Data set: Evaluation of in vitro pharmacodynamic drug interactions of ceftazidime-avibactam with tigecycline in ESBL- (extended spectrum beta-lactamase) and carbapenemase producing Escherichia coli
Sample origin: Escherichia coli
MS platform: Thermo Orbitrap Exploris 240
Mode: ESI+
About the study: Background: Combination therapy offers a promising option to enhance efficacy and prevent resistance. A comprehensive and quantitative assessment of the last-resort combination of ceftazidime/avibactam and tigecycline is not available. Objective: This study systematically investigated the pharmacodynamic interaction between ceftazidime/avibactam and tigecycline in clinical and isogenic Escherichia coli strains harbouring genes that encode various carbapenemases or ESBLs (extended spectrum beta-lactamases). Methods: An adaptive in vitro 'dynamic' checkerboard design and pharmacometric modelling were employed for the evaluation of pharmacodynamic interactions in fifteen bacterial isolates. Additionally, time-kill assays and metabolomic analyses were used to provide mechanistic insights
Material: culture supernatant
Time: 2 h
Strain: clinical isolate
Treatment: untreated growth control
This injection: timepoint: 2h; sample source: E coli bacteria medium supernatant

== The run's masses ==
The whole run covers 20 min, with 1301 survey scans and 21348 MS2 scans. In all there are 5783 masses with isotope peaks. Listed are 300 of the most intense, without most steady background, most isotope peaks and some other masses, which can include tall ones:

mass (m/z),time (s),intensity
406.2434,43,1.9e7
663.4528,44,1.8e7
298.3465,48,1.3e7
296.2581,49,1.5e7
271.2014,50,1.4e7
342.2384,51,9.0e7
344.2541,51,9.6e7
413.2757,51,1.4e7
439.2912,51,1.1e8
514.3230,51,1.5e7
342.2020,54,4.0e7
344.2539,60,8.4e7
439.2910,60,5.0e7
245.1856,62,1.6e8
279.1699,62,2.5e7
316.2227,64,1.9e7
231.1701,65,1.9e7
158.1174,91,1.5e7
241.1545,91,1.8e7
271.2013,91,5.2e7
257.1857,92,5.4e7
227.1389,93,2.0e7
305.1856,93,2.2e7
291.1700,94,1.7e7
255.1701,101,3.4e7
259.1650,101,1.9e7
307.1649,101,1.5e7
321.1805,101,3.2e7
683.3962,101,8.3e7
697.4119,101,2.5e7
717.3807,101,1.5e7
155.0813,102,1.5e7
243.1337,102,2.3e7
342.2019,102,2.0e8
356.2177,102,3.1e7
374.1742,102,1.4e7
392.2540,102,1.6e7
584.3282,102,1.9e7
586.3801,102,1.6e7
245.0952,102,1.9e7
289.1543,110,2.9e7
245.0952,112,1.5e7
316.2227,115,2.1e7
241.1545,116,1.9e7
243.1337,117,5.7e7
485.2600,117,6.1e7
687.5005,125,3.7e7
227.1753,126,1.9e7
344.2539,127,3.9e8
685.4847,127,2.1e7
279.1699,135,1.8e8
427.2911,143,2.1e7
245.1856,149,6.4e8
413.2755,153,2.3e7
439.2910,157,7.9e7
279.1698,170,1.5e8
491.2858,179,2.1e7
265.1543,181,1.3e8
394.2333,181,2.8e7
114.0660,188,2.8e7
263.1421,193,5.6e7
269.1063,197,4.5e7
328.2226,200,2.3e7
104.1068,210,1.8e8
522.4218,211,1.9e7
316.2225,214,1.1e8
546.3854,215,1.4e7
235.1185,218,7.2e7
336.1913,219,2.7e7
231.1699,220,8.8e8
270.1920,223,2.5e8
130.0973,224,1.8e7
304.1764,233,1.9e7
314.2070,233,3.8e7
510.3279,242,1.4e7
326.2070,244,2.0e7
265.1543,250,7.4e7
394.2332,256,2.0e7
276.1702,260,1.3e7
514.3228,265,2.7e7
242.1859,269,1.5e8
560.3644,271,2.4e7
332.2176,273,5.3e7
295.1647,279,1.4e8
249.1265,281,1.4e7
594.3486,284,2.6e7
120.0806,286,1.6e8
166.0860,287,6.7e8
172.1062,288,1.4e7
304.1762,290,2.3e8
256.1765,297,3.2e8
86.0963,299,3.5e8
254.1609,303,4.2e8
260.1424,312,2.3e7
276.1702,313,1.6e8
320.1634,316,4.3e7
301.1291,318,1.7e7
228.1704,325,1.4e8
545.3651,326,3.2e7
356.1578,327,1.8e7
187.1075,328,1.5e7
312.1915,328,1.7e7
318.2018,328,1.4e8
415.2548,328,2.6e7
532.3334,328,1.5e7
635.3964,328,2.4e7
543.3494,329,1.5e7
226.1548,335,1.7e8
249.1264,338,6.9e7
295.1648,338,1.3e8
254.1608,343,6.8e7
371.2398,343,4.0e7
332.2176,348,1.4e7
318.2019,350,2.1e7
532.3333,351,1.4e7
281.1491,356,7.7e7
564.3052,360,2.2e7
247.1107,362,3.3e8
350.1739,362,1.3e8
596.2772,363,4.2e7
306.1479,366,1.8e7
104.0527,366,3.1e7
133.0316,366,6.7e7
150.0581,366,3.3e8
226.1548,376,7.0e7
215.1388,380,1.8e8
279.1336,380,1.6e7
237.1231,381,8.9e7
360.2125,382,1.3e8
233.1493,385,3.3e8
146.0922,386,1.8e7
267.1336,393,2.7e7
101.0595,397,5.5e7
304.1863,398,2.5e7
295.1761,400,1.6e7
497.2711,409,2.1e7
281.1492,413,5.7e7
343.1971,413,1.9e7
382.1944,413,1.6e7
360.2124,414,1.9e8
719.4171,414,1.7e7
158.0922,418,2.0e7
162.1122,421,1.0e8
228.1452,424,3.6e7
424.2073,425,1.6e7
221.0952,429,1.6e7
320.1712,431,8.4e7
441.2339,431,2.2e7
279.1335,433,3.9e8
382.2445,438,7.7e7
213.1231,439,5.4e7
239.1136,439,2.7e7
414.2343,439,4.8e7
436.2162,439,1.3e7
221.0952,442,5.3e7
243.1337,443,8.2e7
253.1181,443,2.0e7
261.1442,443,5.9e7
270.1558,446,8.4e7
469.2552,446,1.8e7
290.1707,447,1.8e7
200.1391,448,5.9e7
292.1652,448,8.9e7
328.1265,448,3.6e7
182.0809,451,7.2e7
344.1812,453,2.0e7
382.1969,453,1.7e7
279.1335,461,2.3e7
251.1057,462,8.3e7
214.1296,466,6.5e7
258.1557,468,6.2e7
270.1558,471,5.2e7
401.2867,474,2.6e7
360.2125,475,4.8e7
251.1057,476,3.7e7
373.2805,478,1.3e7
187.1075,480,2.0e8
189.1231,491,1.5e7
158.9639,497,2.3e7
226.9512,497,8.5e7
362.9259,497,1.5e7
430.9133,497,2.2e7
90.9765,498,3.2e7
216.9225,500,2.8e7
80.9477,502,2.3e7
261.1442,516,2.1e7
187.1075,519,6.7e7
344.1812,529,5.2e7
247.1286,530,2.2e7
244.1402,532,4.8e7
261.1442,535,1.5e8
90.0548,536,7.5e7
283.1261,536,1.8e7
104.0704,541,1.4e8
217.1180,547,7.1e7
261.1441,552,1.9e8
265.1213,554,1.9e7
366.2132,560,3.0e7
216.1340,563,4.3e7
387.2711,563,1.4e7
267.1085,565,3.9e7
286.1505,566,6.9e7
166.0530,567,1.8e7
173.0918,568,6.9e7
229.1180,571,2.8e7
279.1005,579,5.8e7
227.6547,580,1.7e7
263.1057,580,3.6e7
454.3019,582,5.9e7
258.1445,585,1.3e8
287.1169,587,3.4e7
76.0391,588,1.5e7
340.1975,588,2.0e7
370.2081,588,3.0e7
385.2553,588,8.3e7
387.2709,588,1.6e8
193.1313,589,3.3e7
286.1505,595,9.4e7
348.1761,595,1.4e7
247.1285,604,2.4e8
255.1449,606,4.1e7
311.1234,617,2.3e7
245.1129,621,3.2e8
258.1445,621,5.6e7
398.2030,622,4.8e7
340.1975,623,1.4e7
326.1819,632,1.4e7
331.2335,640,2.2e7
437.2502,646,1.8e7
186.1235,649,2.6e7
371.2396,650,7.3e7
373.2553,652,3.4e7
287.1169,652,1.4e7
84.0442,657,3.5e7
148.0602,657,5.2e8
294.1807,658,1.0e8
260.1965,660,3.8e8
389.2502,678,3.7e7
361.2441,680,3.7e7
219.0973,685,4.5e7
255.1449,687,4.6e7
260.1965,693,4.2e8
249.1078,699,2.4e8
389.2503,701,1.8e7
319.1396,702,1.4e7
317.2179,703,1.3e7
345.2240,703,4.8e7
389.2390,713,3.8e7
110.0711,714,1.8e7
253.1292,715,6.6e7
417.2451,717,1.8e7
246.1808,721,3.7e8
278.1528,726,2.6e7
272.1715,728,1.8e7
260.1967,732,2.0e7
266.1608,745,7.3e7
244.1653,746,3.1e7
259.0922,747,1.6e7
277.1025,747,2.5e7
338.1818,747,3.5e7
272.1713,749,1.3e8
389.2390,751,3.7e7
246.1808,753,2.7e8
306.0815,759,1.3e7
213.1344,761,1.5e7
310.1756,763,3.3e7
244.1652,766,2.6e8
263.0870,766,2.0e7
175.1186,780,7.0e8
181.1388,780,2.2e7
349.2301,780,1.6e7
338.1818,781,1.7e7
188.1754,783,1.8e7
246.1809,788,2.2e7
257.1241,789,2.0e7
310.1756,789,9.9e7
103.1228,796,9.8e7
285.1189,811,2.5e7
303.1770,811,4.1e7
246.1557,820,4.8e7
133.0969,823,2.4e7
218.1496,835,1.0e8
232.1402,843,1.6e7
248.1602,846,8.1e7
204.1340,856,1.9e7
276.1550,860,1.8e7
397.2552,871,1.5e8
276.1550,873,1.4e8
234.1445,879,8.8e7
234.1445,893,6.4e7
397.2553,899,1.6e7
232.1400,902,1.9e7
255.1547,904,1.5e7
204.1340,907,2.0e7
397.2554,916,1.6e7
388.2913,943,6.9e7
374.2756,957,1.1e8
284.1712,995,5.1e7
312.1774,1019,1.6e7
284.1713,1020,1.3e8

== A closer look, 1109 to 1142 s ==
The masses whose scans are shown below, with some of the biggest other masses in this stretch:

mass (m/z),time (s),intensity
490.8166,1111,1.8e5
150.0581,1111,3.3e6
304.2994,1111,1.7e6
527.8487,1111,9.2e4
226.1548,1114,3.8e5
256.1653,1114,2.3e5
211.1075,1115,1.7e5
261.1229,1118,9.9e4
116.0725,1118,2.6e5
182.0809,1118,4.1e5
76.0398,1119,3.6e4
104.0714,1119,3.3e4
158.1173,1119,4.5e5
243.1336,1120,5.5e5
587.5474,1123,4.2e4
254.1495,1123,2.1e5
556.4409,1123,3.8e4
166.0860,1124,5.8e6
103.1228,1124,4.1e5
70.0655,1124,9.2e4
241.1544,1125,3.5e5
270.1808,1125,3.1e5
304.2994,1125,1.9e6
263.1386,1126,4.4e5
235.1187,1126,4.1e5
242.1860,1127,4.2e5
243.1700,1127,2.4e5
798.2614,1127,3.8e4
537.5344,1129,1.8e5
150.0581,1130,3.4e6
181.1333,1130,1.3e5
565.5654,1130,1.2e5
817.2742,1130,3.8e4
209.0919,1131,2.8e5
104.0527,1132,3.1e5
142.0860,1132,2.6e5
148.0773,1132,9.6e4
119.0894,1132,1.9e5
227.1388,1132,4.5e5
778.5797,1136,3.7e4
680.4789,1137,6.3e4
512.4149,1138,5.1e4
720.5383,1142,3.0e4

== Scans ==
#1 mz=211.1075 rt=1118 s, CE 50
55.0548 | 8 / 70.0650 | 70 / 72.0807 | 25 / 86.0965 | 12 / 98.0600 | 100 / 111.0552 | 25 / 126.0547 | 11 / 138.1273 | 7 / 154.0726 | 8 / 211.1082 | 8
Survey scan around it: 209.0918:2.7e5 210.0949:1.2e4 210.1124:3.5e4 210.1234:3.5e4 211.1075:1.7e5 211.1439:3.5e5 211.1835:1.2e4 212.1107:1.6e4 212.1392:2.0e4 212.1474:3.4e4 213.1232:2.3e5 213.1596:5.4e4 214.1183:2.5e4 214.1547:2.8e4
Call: Ion formula C10H15N2O3+; adduct and structure open. (p = 0.99).
Assigned peaks:
- 55.0548 C4H7+
- 70.0650 C4H8N+
- 72.0807 C4H10N+
- 86.0965 C5H12N+
- 98.0600 C5H8NO+
- 111.0552 C5H7N2O+
- 126.0547 C6H8NO2+ (loss of C4H7NO)
- 211.1082 C10H15N2O3+ precursor
Ranked candidates for C10H14N2O3 [M+H]+:
- 10% Cyclic-Pro-hyp, O=C1C2CC(O)CN2C(=O)C2CCCN12
- 90% other

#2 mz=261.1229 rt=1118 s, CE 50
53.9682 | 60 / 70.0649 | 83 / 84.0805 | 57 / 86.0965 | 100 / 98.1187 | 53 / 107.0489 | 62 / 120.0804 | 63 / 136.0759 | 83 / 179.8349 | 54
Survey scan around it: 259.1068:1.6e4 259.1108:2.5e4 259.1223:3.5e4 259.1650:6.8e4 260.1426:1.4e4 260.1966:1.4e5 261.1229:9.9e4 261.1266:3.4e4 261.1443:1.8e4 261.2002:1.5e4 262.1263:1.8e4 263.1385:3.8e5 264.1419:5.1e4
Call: cyclo(tyrosyl-prolyl), O=C1NC(Cc2ccc(O)cc2)C(=O)N2CCCC12 or a close isomer (C14H16N2O3, [M+H]+). (p = 0.91).
Assigned peaks:
- 70.0649 C4H8N+
- 84.0805 C5H10N+
- 86.0965 C5H12N+
- 107.0489 C7H7O+
- 120.0804 C8H10N+
- 136.0759 C8H10NO+
Ranked candidates for C14H16N2O3 [M+H]+:
- 39% cyclo(tyrosyl-prolyl), O=C1NC(Cc2ccc(O)cc2)C(=O)N2CCCC12
- 61% other

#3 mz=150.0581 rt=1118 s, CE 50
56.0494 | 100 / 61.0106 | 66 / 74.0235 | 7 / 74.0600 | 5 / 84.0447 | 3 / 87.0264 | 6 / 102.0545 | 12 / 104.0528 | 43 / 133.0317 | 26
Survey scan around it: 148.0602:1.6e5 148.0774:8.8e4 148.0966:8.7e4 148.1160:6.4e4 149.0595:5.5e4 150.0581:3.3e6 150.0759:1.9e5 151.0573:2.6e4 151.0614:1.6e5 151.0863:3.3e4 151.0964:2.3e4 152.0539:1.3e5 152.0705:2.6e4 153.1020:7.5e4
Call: Neutral formula C5H11NO2S ([M+H]+); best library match Methionine, SMILES CSCCC(N)C(=O)O.
Assigned peaks:
- 56.0494 C3H6N+ (loss of C2H6O2S)
- 61.0106 C2H5S+ (loss of C3H7NO2)
- 74.0235 C2H4NO2+ (loss of C3H8S)
- 74.0600 C3H8NO+ (loss of C2H4OS)
- 84.0447 C4H6NO+
- 87.0264 C4H7S+ (loss of CH5NO2)
- 102.0545 C4H8NO2+ (loss of CH4S)
- 104.0528 C4H10NS+ (loss of CH2O2)
- 133.0317 C5H9O2S+ (loss of NH3)

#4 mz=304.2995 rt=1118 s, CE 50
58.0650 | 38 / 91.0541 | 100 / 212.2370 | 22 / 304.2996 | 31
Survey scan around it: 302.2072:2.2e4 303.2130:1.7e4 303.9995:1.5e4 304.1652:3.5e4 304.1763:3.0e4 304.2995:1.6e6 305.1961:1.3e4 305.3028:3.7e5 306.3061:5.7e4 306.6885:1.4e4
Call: Ion formula C21H38N+; adduct and structure open. (p = 1.00). Class: Benzene and substituted derivatives.
Assigned peaks:
- 58.0650 C3H8N+
- 91.0541 C7H7+
- 212.2370 C14H30N+ (loss of C7H8)
- 304.2996 C21H38N+ precursor

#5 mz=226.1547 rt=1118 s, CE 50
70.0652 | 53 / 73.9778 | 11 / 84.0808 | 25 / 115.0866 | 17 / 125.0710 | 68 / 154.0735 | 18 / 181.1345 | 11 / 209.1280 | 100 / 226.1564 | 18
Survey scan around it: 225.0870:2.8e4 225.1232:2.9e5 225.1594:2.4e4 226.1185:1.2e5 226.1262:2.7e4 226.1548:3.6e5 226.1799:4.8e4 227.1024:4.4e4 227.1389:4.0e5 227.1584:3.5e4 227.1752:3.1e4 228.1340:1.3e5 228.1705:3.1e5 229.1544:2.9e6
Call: Ion formula C11H20N3O2+; adduct and structure open. (p = 0.99). Class: Carboxylic acids and derivatives.
Assigned peaks:
- 70.0652 C4H8N+
- 84.0808 C5H10N+
- 115.0866 C5H11N2O+
- 125.0710 C6H9N2O+
- 154.0735 C7H10N2O2+•
- 209.1280 C11H17N2O2+ (loss of NH3)
- 226.1564 C11H20N3O2+ precursor

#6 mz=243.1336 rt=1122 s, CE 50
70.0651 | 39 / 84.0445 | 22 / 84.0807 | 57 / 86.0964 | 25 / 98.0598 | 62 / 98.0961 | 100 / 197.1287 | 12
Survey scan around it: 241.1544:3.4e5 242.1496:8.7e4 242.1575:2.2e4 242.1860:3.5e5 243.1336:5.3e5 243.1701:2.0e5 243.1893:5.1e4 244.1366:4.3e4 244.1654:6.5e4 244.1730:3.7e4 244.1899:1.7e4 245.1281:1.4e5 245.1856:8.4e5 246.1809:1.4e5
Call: Ion formula C11H19N2O4+; adduct and structure open. (p = 0.99).
Assigned peaks:
- 70.0651 C4H8N+
- 84.0445 C4H6NO+
- 84.0807 C5H10N+
- 86.0964 C5H12N+
- 98.0598 C5H8NO+
- 98.0961 C6H12N+
- 197.1287 C10H17N2O2+ (loss of CH2O2)

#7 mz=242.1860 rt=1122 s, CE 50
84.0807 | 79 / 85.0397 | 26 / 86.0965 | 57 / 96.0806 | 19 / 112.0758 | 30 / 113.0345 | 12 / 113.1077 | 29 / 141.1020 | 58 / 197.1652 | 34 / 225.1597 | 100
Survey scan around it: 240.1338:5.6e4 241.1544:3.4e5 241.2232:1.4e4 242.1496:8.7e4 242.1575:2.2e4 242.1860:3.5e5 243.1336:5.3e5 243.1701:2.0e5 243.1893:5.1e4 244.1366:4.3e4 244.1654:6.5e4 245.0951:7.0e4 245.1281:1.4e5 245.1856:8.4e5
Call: C12H24N3O2+; most likely C12H23N3O2 as [M+H]+. No structure assigned. (p = 0.72).
Assigned peaks:
- 84.0807 C5H10N+
- 85.0397 C3H5N2O+
- 86.0965 C5H12N+
- 96.0806 C6H10N+
- 112.0758 C6H10NO+
- 113.0345 C4H5N2O2+
- 113.1077 C6H13N2+
- 141.1020 C7H13N2O+
- 197.1652 C11H21N2O+ (loss of CH3NO)
- 225.1597 C12H21N2O2+ (loss of NH3)
Ranked candidates for C12H23N3O2 [M+H]+:
- 29% 3-(4-aminobutyl)-6-(2-methylpropyl)piperazine-2,5-dione, CC(C)CC1NC(=O)C(CCCCN)NC1=O
- 10% 3-(4-aminobutyl)-6-[(2S)-butan-2-yl]piperazine-2,5-dione, CCC(C)C1NC(=O)C(CCCCN)NC1=O (in silico)
- 61% other

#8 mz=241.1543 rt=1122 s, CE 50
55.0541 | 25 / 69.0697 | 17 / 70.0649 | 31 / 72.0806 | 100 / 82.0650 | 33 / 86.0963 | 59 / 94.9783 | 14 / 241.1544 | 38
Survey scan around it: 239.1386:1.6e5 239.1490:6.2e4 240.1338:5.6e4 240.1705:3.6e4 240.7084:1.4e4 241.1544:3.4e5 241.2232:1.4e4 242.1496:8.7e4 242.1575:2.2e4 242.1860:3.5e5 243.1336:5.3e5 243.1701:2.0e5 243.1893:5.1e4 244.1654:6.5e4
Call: Ion formula C12H21N2O3+; adduct and structure open. (p = 1.00).
Assigned peaks:
- 55.0541 C4H7+
- 69.0697 C5H9+
- 70.0649 C4H8N+
- 72.0806 C4H10N+
- 82.0650 C5H8N+
- 86.0963 C5H12N+
- 241.1544 C12H21N2O3+ precursor

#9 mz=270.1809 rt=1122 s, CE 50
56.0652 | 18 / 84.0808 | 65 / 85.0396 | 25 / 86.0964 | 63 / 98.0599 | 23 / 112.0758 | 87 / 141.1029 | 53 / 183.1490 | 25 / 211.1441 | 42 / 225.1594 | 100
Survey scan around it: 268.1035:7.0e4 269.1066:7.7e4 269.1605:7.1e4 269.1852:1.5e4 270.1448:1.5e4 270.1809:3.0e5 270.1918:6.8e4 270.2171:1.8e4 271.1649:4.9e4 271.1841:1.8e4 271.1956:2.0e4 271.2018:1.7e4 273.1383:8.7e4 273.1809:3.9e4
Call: Ion formula C13H24N3O3+; adduct and structure open. (p = 0.94). Class: Carboxylic acids and derivatives.
Assigned peaks:
- 84.0808 C5H10N+
- 85.0396 C3H5N2O+
- 86.0964 C5H12N+
- 98.0599 C5H8NO+
- 112.0758 C6H10NO+
- 141.1029 C7H13N2O+
- 183.1490 C10H19N2O+ (loss of C3H5NO2)
- 211.1441 C11H19N2O2+ (loss of C2H5NO)
- 225.1594 C12H21N2O2+ (loss of CH3NO)

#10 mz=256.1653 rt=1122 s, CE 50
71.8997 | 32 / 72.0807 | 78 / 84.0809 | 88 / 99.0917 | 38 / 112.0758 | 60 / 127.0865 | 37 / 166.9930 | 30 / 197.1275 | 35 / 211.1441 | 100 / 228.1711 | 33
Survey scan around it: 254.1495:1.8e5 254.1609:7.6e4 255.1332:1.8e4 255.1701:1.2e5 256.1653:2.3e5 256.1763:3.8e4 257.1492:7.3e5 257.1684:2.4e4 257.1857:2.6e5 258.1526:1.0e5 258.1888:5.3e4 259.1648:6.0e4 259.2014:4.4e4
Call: Ion formula C12H22N3O3+; adduct and structure open. (p = 0.99).
Assigned peaks:
- 72.0807 C4H10N+
- 84.0809 C5H10N+
- 99.0917 C5H11N2+
- 112.0758 C6H10NO+
- 127.0865 C6H11N2O+
- 197.1275 C10H17N2O2+ (loss of C2H5NO)
- 211.1441 C11H19N2O2+ (loss of CH3NO)
- 228.1711 C11H22N3O2+ (loss of CO)

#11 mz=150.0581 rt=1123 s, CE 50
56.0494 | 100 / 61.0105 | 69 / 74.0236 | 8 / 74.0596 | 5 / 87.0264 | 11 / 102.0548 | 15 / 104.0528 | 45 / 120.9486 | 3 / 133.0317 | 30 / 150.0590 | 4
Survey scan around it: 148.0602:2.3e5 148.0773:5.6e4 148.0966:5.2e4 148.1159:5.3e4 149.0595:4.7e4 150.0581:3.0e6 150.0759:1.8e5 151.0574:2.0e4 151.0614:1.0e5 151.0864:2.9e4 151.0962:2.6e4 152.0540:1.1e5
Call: [M+H]+ of Methionine (C5H11NO2S); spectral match. CSCCC(N)C(=O)O.
Assigned peaks:
- 56.0494 C3H6N+ (loss of C2H6O2S)
- 61.0105 C2H5S+ (loss of C3H7NO2)
- 74.0236 C2H4NO2+ (loss of C3H8S)
- 74.0596 C3H8NO+ (loss of C2H4OS)
- 87.0264 C4H7S+ (loss of CH5NO2)
- 102.0548 C4H8NO2+ (loss of CH4S)
- 104.0528 C4H10NS+ (loss of CH2O2)
- 133.0317 C5H9O2S+ (loss of NH3)
- 150.0590 C5H12NO2S+ precursor

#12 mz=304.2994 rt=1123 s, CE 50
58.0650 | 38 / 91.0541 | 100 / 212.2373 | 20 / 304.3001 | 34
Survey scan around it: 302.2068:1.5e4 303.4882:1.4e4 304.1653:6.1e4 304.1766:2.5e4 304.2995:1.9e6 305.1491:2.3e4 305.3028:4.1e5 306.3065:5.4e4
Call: Ion formula C21H38N+; adduct and structure open. (p = 1.00). Class: Benzene and substituted derivatives.
Assigned peaks:
- 58.0650 C3H8N+
- 91.0541 C7H7+
- 212.2373 C14H30N+ (loss of C7H8)
- 304.3001 C21H38N+ precursor

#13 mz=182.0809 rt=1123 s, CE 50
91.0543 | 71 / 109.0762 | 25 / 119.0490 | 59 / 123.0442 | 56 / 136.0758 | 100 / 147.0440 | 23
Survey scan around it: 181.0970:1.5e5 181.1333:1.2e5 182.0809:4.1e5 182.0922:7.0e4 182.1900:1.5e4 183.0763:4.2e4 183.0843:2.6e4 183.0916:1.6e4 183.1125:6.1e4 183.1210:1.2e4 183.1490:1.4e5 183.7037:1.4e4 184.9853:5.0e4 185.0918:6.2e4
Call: Neutral formula C9H11NO3 ([M+H]+); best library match Tyrosine, SMILES NC(Cc1ccc(O)cc1)C(=O)O.
Assigned peaks:
- 91.0543 C7H7+ benzyl/tropylium
- 119.0490 C8H7O+ (loss of CH5NO2)
- 123.0442 C7H7O2+ (loss of C2H5NO)
- 136.0758 C8H10NO+ tyrosine immonium
- 147.0440 C9H7O2+ (loss of H2O + NH3)

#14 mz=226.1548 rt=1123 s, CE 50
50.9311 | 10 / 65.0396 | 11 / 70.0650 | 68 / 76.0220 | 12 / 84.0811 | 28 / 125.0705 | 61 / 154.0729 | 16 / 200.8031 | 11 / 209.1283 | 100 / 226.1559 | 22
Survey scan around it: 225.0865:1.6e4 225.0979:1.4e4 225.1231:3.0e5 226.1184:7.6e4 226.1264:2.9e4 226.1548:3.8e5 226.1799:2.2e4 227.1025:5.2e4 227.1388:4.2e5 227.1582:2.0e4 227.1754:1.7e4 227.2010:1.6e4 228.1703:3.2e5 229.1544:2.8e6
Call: Ion formula C11H20N3O2+; adduct and structure open. (p = 0.99).
Assigned peaks:
- 70.0650 C4H8N+
- 84.0811 C5H10N+
- 125.0705 C6H9N2O+
- 154.0729 C7H10N2O2+•
- 209.1283 C11H17N2O2+ (loss of NH3)
- 226.1559 C11H20N3O2+ precursor

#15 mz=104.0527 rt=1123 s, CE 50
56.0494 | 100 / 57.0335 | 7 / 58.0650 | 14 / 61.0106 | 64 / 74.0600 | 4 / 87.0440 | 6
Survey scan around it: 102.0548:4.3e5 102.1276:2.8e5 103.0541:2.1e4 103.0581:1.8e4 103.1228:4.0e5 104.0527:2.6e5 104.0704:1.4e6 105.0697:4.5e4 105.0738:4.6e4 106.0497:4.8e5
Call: Ion formula C4H10NS+; adduct and structure open. May be an in-source fragment. (p = 1.00).
Assigned peaks:
- 56.0494 C3H6N+ (loss of CH4S)
- 58.0650 C3H8N+ (loss of CH2S)
- 61.0106 C2H5S+ (loss of C2H5N)

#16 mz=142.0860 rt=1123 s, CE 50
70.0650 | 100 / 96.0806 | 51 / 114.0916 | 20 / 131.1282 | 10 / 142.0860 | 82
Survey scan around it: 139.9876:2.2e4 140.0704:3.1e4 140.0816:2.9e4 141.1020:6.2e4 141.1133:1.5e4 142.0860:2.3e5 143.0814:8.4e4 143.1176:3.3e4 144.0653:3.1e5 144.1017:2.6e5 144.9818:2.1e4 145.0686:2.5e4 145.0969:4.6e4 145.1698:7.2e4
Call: Ion formula C7H12NO2+; adduct and structure open. (p = 1.00).
Assigned peaks:
- 70.0650 C4H8N+ (loss of C3H4O2)
- 96.0806 C6H10N+ (loss of CH2O2)
- 114.0916 C6H12NO+ (loss of CO)
- 142.0860 C7H12NO2+ precursor
Ranked candidates for C7H11NO2 [M+H]+:
- 18% CC1OC(=O)C2CCCN12
- 82% other

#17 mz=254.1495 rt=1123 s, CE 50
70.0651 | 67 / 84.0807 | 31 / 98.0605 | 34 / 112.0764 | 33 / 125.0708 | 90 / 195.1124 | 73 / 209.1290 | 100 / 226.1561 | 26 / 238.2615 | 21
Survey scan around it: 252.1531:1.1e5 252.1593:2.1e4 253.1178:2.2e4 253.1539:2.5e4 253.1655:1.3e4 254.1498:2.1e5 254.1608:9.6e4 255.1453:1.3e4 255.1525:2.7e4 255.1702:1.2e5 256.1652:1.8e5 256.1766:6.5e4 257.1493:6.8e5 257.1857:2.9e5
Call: Ion formula C12H20N3O3+; adduct and structure open. (p = 0.92).
Assigned peaks:
- 70.0651 C4H8N+
- 84.0807 C5H10N+
- 98.0605 C5H8NO+
- 112.0764 C6H10NO+
- 125.0708 C6H9N2O+
- 195.1124 C10H15N2O2+ (loss of C2H5NO)
- 209.1290 C11H17N2O2+ (loss of CH3NO)

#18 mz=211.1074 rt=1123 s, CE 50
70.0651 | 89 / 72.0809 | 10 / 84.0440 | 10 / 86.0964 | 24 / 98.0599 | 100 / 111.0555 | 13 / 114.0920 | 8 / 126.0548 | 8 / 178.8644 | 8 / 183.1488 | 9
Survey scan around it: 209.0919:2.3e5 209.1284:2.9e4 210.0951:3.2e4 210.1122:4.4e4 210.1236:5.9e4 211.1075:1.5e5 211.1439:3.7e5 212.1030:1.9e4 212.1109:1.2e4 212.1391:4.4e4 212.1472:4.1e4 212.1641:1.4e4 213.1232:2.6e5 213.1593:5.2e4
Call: Ion formula C10H15N2O3+; adduct and structure open. (p = 0.99).
Assigned peaks:
- 70.0651 C4H8N+
- 72.0809 C4H10N+
- 84.0440 C4H6NO+
- 86.0964 C5H12N+
- 98.0599 C5H8NO+
- 111.0555 C5H7N2O+
- 114.0920 C6H12NO+ (loss of C4H3NO2)
- 126.0548 C6H8NO2+ (loss of C4H7NO)
Ranked candidates for C10H14N2O3 [M+H]+:
- 10% Cyclic-Pro-hyp, O=C1C2CC(O)CN2C(=O)C2CCCN12
- 90% other

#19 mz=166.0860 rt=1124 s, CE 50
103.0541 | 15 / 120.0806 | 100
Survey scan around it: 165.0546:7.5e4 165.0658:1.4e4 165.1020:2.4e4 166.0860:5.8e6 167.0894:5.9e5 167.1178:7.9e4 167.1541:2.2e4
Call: [M+H]+ of Phenylalanine (C9H11NO2); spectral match. NC(Cc1ccccc1)C(=O)O.
Assigned peaks:
- 103.0541 C8H7+ (loss of CH5NO2)
- 120.0806 C8H10N+ (loss of CH2O2)

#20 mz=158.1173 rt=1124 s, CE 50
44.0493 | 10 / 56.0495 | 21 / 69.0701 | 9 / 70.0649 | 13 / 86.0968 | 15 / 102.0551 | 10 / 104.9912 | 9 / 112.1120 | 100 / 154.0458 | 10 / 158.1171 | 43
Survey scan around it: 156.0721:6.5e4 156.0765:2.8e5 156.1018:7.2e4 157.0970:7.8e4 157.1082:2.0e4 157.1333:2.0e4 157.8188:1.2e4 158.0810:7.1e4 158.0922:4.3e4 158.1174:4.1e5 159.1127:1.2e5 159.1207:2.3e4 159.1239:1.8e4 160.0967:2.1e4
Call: C8H16NO2+; most likely C8H15NO2 as [M+H]+. No structure assigned. (p = 0.84).
Assigned peaks:
- 44.0493 C2H6N+
- 56.0495 C3H6N+
- 69.0701 C5H9+ (loss of C3H7NO2)
- 70.0649 C4H8N+ (loss of C4H8O2)
- 86.0968 C5H12N+ (loss of C3H4O2)
- 102.0551 C4H8NO2+ (loss of C4H8)
- 112.1120 C7H14N+ (loss of CH2O2)
- 158.1171 C8H16NO2+ precursor
Ranked candidates for C8H15NO2 [M+H]+:
- 19% 2-(ethenylamino)-4-methylpentanoic acid, C=CNC(CC(C)C)C(=O)O
- 9% 2-methyl-4-(2-methylpropyl)-1,3-oxazolidin-5-one, CC(C)CC1NC(C)OC1=O
- 6% 2-(pentylideneamino)propanoic acid, CCCCC=NC(C)C(=O)O
- 5% C=CNC(C(=O)O)C(C)CC (in silico)
- 61% other

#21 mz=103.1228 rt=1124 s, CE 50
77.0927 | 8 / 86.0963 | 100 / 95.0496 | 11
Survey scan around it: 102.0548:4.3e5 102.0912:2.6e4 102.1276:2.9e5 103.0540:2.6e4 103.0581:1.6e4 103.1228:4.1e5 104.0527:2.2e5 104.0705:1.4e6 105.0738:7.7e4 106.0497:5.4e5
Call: C5H15N2+; most likely C5H14N2 as [M+H]+. No structure assigned. (p = 0.95).
Assigned peaks:
- 86.0963 C5H12N+ (loss of NH3)
Ranked candidates for C5H14N2 [M+H]+:
- 12% Cadaverine, NCCCCCN
- 88% other

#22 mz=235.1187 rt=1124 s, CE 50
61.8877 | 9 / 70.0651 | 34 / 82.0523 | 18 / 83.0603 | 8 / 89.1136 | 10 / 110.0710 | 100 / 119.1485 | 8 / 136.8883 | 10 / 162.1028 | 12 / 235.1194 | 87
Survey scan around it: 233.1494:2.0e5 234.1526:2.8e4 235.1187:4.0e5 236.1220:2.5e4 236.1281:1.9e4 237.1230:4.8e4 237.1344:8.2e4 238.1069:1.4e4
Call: C11H14N4O2, [M+H]+: Cyclo(his-pro) or an isomer (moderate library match). O=C1NC(Cc2cnc[nH]2)C(=O)N2CCCC12.
Assigned peaks:
- 70.0651 C4H8N+
- 83.0603 C4H7N2+
- 110.0710 C5H8N3+
- 162.1028 C9H12N3+ (loss of C2H3NO2)
- 235.1194 C11H15N4O2+ precursor

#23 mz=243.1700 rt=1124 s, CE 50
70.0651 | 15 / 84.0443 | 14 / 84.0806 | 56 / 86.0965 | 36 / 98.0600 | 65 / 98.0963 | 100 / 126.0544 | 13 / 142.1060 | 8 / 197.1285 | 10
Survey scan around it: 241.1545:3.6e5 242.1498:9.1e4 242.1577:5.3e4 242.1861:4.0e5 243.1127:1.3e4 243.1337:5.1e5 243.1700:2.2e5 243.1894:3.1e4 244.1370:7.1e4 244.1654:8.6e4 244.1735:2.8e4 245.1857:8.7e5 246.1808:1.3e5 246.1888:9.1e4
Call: Ion formula C12H23N2O3+; adduct and structure open. (p = 0.96).
Assigned peaks:
- 70.0651 C4H8N+
- 84.0443 C4H6NO+
- 84.0806 C5H10N+
- 86.0965 C5H12N+
- 98.0600 C5H8NO+
- 98.0963 C6H12N+
- 126.0544 C6H8NO2+
- 197.1285 C10H17N2O2+ (loss of C2H6O)

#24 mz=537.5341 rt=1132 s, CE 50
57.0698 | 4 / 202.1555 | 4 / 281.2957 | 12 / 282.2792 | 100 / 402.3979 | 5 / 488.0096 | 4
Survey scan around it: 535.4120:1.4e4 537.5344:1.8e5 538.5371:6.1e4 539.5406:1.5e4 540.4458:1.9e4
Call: C34H69N2O2+; most likely C34H68N2O2 as [M+H]+. No structure assigned. (p = 0.95). Class: Fatty Acyls.
Assigned peaks:
- 57.0698 C4H9+
- 281.2957 C18H37N2+
- 282.2792 C18H36NO+
Ranked candidates for C34H68N2O2 [M+H]+:
- 54% N-[2-(hexadecanoylamino)ethyl]hexadecanamide, CCCCCCCCCCCCCCCC(=O)NCCNC(=O)CCCCCCCCCCCCCCC
- 4% 2-hexyl-N-[2-(2-hexyldecanoylamino)ethyl]decanamide, CCCCCCCCC(CCCCCC)C(=O)NCCNC(=O)C(CCCCCC)CCCCCCCC
- 42% other

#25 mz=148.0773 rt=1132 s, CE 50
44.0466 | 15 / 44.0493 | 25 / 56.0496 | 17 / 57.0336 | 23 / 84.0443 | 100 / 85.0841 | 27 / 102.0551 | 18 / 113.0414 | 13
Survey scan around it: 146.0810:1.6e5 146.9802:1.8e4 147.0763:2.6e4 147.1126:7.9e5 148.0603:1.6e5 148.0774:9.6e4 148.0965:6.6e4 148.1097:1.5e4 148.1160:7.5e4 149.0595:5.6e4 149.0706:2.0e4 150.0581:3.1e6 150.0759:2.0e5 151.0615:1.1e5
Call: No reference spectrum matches. No confident formula. By mass alone: 57.0336 C3H5O+, 56.0496 C3H6N+, 44.0493 C2H6N+. The spectrum may be mixed.

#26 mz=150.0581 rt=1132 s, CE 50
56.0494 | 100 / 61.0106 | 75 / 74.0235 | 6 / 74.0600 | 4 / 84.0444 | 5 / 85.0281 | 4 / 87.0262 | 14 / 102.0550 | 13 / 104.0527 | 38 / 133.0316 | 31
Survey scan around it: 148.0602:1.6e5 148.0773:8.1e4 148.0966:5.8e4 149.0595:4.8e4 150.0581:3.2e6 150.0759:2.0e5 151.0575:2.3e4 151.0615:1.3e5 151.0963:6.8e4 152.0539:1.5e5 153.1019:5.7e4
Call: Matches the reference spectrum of Methionine. Formula C5H11NO2S, ion [M+H]+, structure CSCCC(N)C(=O)O.
Assigned peaks:
- 56.0494 C3H6N+ (loss of C2H6O2S)
- 61.0106 C2H5S+ (loss of C3H7NO2)
- 74.0235 C2H4NO2+ (loss of C3H8S)
- 74.0600 C3H8NO+ (loss of C2H4OS)
- 84.0444 C4H6NO+
- 85.0281 C4H5O2+
- 87.0262 C4H7S+ (loss of CH5NO2)
- 102.0550 C4H8NO2+ (loss of CH4S)
- 104.0527 C4H10NS+ (loss of CH2O2)
- 133.0316 C5H9O2S+ (loss of NH3)

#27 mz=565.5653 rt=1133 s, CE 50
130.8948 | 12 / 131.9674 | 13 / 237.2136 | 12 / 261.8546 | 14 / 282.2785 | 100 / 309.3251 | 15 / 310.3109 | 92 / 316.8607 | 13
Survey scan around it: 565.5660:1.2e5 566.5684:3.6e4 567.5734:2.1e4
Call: C36H73N2O2+; most likely C36H72N2O2 as [M+H]+. No structure assigned. (p = 0.96).
Assigned peaks:
- 282.2785 C18H36NO+
- 309.3251 C20H41N2+
- 310.3109 C20H40NO+
Ranked candidates for C36H72N2O2 [M+H]+:
- 52% N-[2-(hexadecanoylamino)ethyl]octadecanamide, CCCCCCCCCCCCCCCCCC(=O)NCCNC(=O)CCCCCCCCCCCCCCC
- 48% other

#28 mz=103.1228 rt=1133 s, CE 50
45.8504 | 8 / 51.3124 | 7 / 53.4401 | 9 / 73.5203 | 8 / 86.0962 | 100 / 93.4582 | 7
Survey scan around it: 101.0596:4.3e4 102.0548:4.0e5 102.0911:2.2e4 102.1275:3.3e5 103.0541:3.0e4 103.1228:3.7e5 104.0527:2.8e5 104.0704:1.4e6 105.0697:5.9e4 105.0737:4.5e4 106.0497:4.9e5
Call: C5H15N2+; most likely C5H14N2 as [M+H]+. No structure assigned. A better scan would help confirm this. (p = 0.80).
Assigned peaks:
- 86.0962 C5H12N+ (loss of NH3)
Ranked candidates for C5H14N2 [M+H]+:
- 33% Cadaverine, NCCCCCN
- 5% Dimethylaminopropylamine, CN(C)CCCN
- 4% N-Isopropylethylenediamine, CC(C)NCCN
- 58% other

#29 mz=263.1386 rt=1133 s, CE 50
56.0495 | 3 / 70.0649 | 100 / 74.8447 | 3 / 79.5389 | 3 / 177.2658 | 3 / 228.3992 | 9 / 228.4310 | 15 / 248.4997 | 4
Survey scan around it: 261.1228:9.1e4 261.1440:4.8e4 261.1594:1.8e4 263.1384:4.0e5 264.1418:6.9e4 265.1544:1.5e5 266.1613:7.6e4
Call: Ion formula probably C14H19N2O3+. (p = 0.67).
Assigned peaks:
- 70.0649 C4H8N+

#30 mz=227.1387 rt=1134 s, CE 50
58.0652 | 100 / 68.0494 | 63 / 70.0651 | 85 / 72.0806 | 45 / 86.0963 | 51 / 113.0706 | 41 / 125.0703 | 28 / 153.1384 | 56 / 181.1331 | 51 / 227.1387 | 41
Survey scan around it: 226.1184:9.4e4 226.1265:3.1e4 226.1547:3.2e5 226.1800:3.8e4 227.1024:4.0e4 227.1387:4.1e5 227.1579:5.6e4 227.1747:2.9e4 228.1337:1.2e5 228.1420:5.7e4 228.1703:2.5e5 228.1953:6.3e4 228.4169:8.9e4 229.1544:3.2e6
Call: C11H19N2O3+; most likely C11H18N2O3 as [M+H]+. No structure assigned. (p = 0.96).
Assigned peaks:
- 58.0652 C3H8N+
- 68.0494 C4H6N+
- 70.0651 C4H8N+
- 72.0806 C4H10N+
- 86.0963 C5H12N+
- 113.0706 C5H9N2O+
- 125.0703 C6H9N2O+
- 153.1384 C9H17N2+ (loss of C2H2O3)
- 181.1331 C10H17N2O+ (loss of CH2O2)
- 227.1387 C11H19N2O3+ precursor
Ranked candidates for C11H18N2O3 [M+H]+:
- 12% cyclo(L-Leu-L-4-Hyp), CC(C)CC1NC(=O)C2CC(O)CN2C1=O
- 10% CC(C)CC1NC(=O)C2C(O)CCN2C1=O
- 7% CCC(C)C1NC(=O)C2C(O)CCN2C1=O
- 4% CCC(C)C1NC(=O)C2CCC(O)N2C1=O
- 4% Staphyloamide A, CCC(C)C1NC(=O)C2(O)CCCN2C1=O
- 63% other

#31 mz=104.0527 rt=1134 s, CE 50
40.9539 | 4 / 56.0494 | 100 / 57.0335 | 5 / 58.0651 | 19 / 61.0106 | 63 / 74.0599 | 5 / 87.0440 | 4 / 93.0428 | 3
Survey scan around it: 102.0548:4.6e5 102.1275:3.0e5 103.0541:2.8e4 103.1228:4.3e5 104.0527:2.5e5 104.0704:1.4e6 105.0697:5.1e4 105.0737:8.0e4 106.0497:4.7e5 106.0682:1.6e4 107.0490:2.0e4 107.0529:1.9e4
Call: Ion formula C4H10NS+; adduct and structure open. May be an in-source fragment. (p = 1.00).
Assigned peaks:
- 56.0494 C3H6N+ (loss of CH4S)
- 58.0651 C3H8N+ (loss of CH2S)
- 61.0106 C2H5S+ (loss of C2H5N)

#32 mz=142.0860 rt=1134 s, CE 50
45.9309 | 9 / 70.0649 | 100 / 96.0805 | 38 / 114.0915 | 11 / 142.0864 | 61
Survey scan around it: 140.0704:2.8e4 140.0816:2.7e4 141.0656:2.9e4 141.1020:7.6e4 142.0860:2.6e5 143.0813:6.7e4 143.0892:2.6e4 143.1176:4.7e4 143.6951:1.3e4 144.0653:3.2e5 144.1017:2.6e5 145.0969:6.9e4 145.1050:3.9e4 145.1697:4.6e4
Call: Ion formula C7H12NO2+; adduct and structure open. (p = 1.00).
Assigned peaks:
- 70.0649 C4H8N+ (loss of C3H4O2)
- 96.0805 C6H10N+ (loss of CH2O2)
- 114.0915 C6H12NO+ (loss of CO)
- 142.0864 C7H12NO2+ precursor
Ranked candidates for C7H11NO2 [M+H]+:
- 18% CC1OC(=O)C2CCCN12
- 82% other

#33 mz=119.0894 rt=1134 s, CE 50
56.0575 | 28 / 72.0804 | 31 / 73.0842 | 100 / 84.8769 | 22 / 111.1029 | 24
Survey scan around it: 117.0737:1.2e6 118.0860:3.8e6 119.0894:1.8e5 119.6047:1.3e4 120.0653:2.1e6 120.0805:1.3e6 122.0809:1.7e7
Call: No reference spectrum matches. No confident formula. Precursor loses CH2O2 to 73.0842.

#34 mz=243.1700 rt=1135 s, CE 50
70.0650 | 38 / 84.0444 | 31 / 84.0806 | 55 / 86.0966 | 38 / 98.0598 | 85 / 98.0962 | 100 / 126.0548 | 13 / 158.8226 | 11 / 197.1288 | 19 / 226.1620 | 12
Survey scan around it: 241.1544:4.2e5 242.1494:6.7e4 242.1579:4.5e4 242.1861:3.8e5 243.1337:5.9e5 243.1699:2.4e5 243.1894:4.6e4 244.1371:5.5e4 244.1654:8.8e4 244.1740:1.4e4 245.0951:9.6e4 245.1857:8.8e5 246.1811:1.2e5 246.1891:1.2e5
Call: Ion formula C12H23N2O3+; adduct and structure open. (p = 0.96).
Assigned peaks:
- 70.0650 C4H8N+
- 84.0444 C4H6NO+
- 84.0806 C5H10N+
- 86.0966 C5H12N+
- 98.0598 C5H8NO+
- 98.0962 C6H12N+
- 126.0548 C6H8NO2+
- 197.1288 C10H17N2O2+ (loss of C2H6O)

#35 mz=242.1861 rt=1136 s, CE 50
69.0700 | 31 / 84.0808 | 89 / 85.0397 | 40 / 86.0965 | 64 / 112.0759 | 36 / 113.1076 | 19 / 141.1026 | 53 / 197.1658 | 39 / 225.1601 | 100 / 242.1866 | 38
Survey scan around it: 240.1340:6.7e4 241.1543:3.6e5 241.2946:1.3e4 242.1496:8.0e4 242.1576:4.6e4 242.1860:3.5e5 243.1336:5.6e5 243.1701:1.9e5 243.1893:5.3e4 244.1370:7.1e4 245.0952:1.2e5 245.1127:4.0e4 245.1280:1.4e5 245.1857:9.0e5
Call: Ion formula C12H24N3O2+; adduct and structure open. (p = 0.98).
Assigned peaks:
- 69.0700 C5H9+
- 84.0808 C5H10N+
- 85.0397 C3H5N2O+
- 86.0965 C5H12N+
- 112.0759 C6H10NO+
- 113.1076 C6H13N2+
- 141.1026 C7H13N2O+
- 225.1601 C12H21N2O2+ (loss of NH3)
- 242.1866 C12H24N3O2+ precursor

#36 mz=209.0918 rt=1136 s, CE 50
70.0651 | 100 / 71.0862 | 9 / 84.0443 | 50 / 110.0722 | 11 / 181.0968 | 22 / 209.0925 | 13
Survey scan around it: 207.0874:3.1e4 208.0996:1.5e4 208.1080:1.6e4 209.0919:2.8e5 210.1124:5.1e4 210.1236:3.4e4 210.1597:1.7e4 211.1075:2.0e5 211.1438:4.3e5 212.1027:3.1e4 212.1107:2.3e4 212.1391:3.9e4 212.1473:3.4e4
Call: Ion formula C10H13N2O3+; adduct and structure open. (p = 1.00).
Assigned peaks:
- 70.0651 C4H8N+
- 84.0443 C4H6NO+
- 181.0968 C9H13N2O2+ (loss of CO)
- 209.0925 C10H13N2O3+ precursor
Ranked candidates:
- 21% 1,7-diazatricyclo[7.3.0.03,7]dodecane-2,6,8-trione, O=C1C2CCC(=O)N2C(=O)C2CCCN12 as [M+H]+
- 10% Cyclo(Pro-Glu), O=C(O)CCC1NC(=O)C2CCCN2C1=O as [M+H-H2O]+
- 6% PyroGlu-Pro, O=C1CCC(C(=O)N2CCCC2C(=O)O)N1 as [M+H-H2O]+
- 63% other

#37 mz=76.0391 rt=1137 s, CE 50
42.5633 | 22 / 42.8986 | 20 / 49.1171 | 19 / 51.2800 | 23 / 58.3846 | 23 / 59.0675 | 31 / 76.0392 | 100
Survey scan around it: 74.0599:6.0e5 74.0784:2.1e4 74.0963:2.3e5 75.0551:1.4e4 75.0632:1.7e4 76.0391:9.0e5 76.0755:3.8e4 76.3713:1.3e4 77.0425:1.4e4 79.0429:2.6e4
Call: Ion formula probably C2H6NO2+. A better scan would help confirm this. Some main peaks are unassigned, so the spectrum may be mixed.

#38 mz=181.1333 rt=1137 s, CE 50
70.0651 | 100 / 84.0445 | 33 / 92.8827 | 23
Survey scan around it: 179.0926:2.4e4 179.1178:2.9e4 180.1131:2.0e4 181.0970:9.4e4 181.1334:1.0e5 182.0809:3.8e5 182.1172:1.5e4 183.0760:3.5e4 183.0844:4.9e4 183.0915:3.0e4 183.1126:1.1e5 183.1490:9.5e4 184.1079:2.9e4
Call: Ion formula C10H17N2O+; adduct and structure open. (p = 0.99).
Assigned peaks:
- 70.0651 C4H8N+
- 84.0445 C4H6NO+ (loss of C6H11N)

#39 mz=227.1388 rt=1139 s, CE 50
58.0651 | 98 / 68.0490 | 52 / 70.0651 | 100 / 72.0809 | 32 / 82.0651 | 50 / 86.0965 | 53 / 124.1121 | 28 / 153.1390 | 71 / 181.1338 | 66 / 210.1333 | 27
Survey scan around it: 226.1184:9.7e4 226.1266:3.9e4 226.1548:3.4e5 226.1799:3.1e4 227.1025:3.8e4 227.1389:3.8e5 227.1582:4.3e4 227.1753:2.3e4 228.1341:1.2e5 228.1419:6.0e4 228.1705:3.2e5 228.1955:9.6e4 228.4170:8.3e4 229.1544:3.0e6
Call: C11H19N2O3+; most likely C11H18N2O3 as [M+H]+. No structure assigned. (p = 0.97). Class: Carboxylic acids and derivatives.
Assigned peaks:
- 58.0651 C3H8N+
- 68.0490 C4H6N+
- 70.0651 C4H8N+
- 72.0809 C4H10N+
- 82.0651 C5H8N+
- 86.0965 C5H12N+
- 124.1121 C8H14N+
- 153.1390 C9H17N2+ (loss of C2H2O3)
- 181.1338 C10H17N2O+ (loss of CH2O2)
Ranked candidates for C11H18N2O3 [M+H]+:
- 12% cyclo(L-Leu-L-4-Hyp), CC(C)CC1NC(=O)C2CC(O)CN2C1=O
- 10% CC(C)CC1NC(=O)C2C(O)CCN2C1=O
- 7% CCC(C)C1NC(=O)C2C(O)CCN2C1=O
- 4% CCC(C)C1NC(=O)C2CCC(O)N2C1=O
- 4% Staphyloamide A, CCC(C)C1NC(=O)C2(O)CCCN2C1=O
- 63% other

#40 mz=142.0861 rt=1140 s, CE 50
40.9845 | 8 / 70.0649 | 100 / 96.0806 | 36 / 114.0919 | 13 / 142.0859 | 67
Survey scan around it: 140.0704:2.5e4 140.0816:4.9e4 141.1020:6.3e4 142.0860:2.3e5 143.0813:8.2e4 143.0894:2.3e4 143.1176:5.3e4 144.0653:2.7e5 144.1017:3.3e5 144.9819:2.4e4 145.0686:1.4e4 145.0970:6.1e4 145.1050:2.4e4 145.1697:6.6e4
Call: Ion formula C7H12NO2+; adduct and structure open. (p = 1.00).
Assigned peaks:
- 70.0649 C4H8N+ (loss of C3H4O2)
- 96.0806 C6H10N+ (loss of CH2O2)
- 114.0919 C6H12NO+ (loss of CO)
- 142.0859 C7H12NO2+ precursor
Ranked candidates for C7H11NO2 [M+H]+:
- 18% CC1OC(=O)C2CCCN12
- 82% other

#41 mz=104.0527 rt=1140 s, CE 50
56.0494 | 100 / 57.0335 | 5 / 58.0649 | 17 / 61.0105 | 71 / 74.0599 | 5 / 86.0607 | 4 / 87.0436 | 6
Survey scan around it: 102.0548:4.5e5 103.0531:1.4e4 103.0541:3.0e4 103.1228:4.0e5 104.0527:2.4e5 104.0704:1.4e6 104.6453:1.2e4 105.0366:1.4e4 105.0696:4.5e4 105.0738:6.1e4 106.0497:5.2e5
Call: Ion formula C4H10NS+; adduct and structure open. May be an in-source fragment. (p = 1.00).
Assigned peaks:
- 56.0494 C3H6N+ (loss of CH4S)
- 58.0649 C3H8N+ (loss of CH2S)
- 61.0105 C2H5S+ (loss of C2H5N)

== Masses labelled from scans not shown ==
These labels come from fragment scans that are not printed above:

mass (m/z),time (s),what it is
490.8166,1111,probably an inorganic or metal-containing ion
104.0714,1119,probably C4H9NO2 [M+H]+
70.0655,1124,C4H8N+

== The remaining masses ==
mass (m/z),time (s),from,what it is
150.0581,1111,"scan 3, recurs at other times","putatively Methionine, C5H11NO2S [M+H]+ (perhaps background, or a peak's tail)"
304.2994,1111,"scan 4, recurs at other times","C21H38N+ (perhaps background, or a peak's tail)"
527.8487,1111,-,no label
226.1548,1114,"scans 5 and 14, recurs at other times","C11H20N3O2+ (perhaps background, or a peak's tail)"
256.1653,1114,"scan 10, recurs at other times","C12H22N3O3+ (perhaps background, or a peak's tail)"
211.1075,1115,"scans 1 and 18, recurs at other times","C10H15N2O3+ (perhaps background, or a peak's tail)"
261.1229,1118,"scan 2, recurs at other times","cyclo(tyrosyl-prolyl) or an isomer, C14H16N2O3 [M+H]+ (perhaps background, or a peak's tail)"
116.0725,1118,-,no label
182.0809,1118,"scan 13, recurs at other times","putatively Tyrosine, C9H11NO3 [M+H]+ (perhaps background, or a peak's tail)"
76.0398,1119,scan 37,tentatively C2H6NO2+ (the spectrum may be mixed)
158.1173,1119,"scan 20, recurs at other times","probably C8H15NO2 [M+H]+ (perhaps background, or a peak's tail)"
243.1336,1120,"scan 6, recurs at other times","C11H19N2O4+ (perhaps background, or a peak's tail)"
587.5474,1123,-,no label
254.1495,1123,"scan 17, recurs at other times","C12H20N3O3+ (perhaps background, or a peak's tail)"
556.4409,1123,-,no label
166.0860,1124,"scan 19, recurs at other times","putatively Phenylalanine, C9H11NO2 [M+H]+ (perhaps background, or a peak's tail)"
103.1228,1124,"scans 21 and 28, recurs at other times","probably C5H14N2 [M+H]+ (perhaps background, or a peak's tail)"
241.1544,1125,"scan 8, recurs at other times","C12H21N2O3+ (perhaps background, or a peak's tail)"
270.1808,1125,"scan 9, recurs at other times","C13H24N3O3+ (perhaps background, or a peak's tail)"
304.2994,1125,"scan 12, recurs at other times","C21H38N+ (perhaps background, or a peak's tail)"
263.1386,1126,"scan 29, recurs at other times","tentatively C14H19N2O3+ (perhaps background, or a peak's tail)"
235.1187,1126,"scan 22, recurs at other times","tentatively Cyclo(his-pro) or an isomer, C11H14N4O2 [M+H]+ (perhaps background, or a peak's tail)"
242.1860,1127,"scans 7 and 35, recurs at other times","probably C12H23N3O2 [M+H]+ (perhaps background, or a peak's tail)"
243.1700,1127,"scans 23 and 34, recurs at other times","C12H23N2O3+ (perhaps background, or a peak's tail)"
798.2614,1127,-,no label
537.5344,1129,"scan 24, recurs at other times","probably C34H68N2O2 [M+H]+ (perhaps background, or a peak's tail)"
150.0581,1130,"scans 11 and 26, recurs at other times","putatively Methionine, C5H11NO2S [M+H]+ (perhaps background, or a peak's tail)"
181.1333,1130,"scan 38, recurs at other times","C10H17N2O+ (perhaps background, or a peak's tail)"
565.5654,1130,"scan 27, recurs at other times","probably C36H72N2O2 [M+H]+ (perhaps background, or a peak's tail)"
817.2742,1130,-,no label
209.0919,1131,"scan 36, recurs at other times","C10H13N2O3+ (perhaps background, or a peak's tail)"
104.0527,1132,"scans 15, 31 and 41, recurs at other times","C4H10NS+ (perhaps background, or a peak's tail)"
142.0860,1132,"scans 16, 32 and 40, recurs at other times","C7H12NO2+ (perhaps background, or a peak's tail)"
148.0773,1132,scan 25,no label
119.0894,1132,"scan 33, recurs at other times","no label (perhaps background, or a peak's tail)"
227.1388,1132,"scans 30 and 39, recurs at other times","probably C11H18N2O3 [M+H]+ (perhaps background, or a peak's tail)"
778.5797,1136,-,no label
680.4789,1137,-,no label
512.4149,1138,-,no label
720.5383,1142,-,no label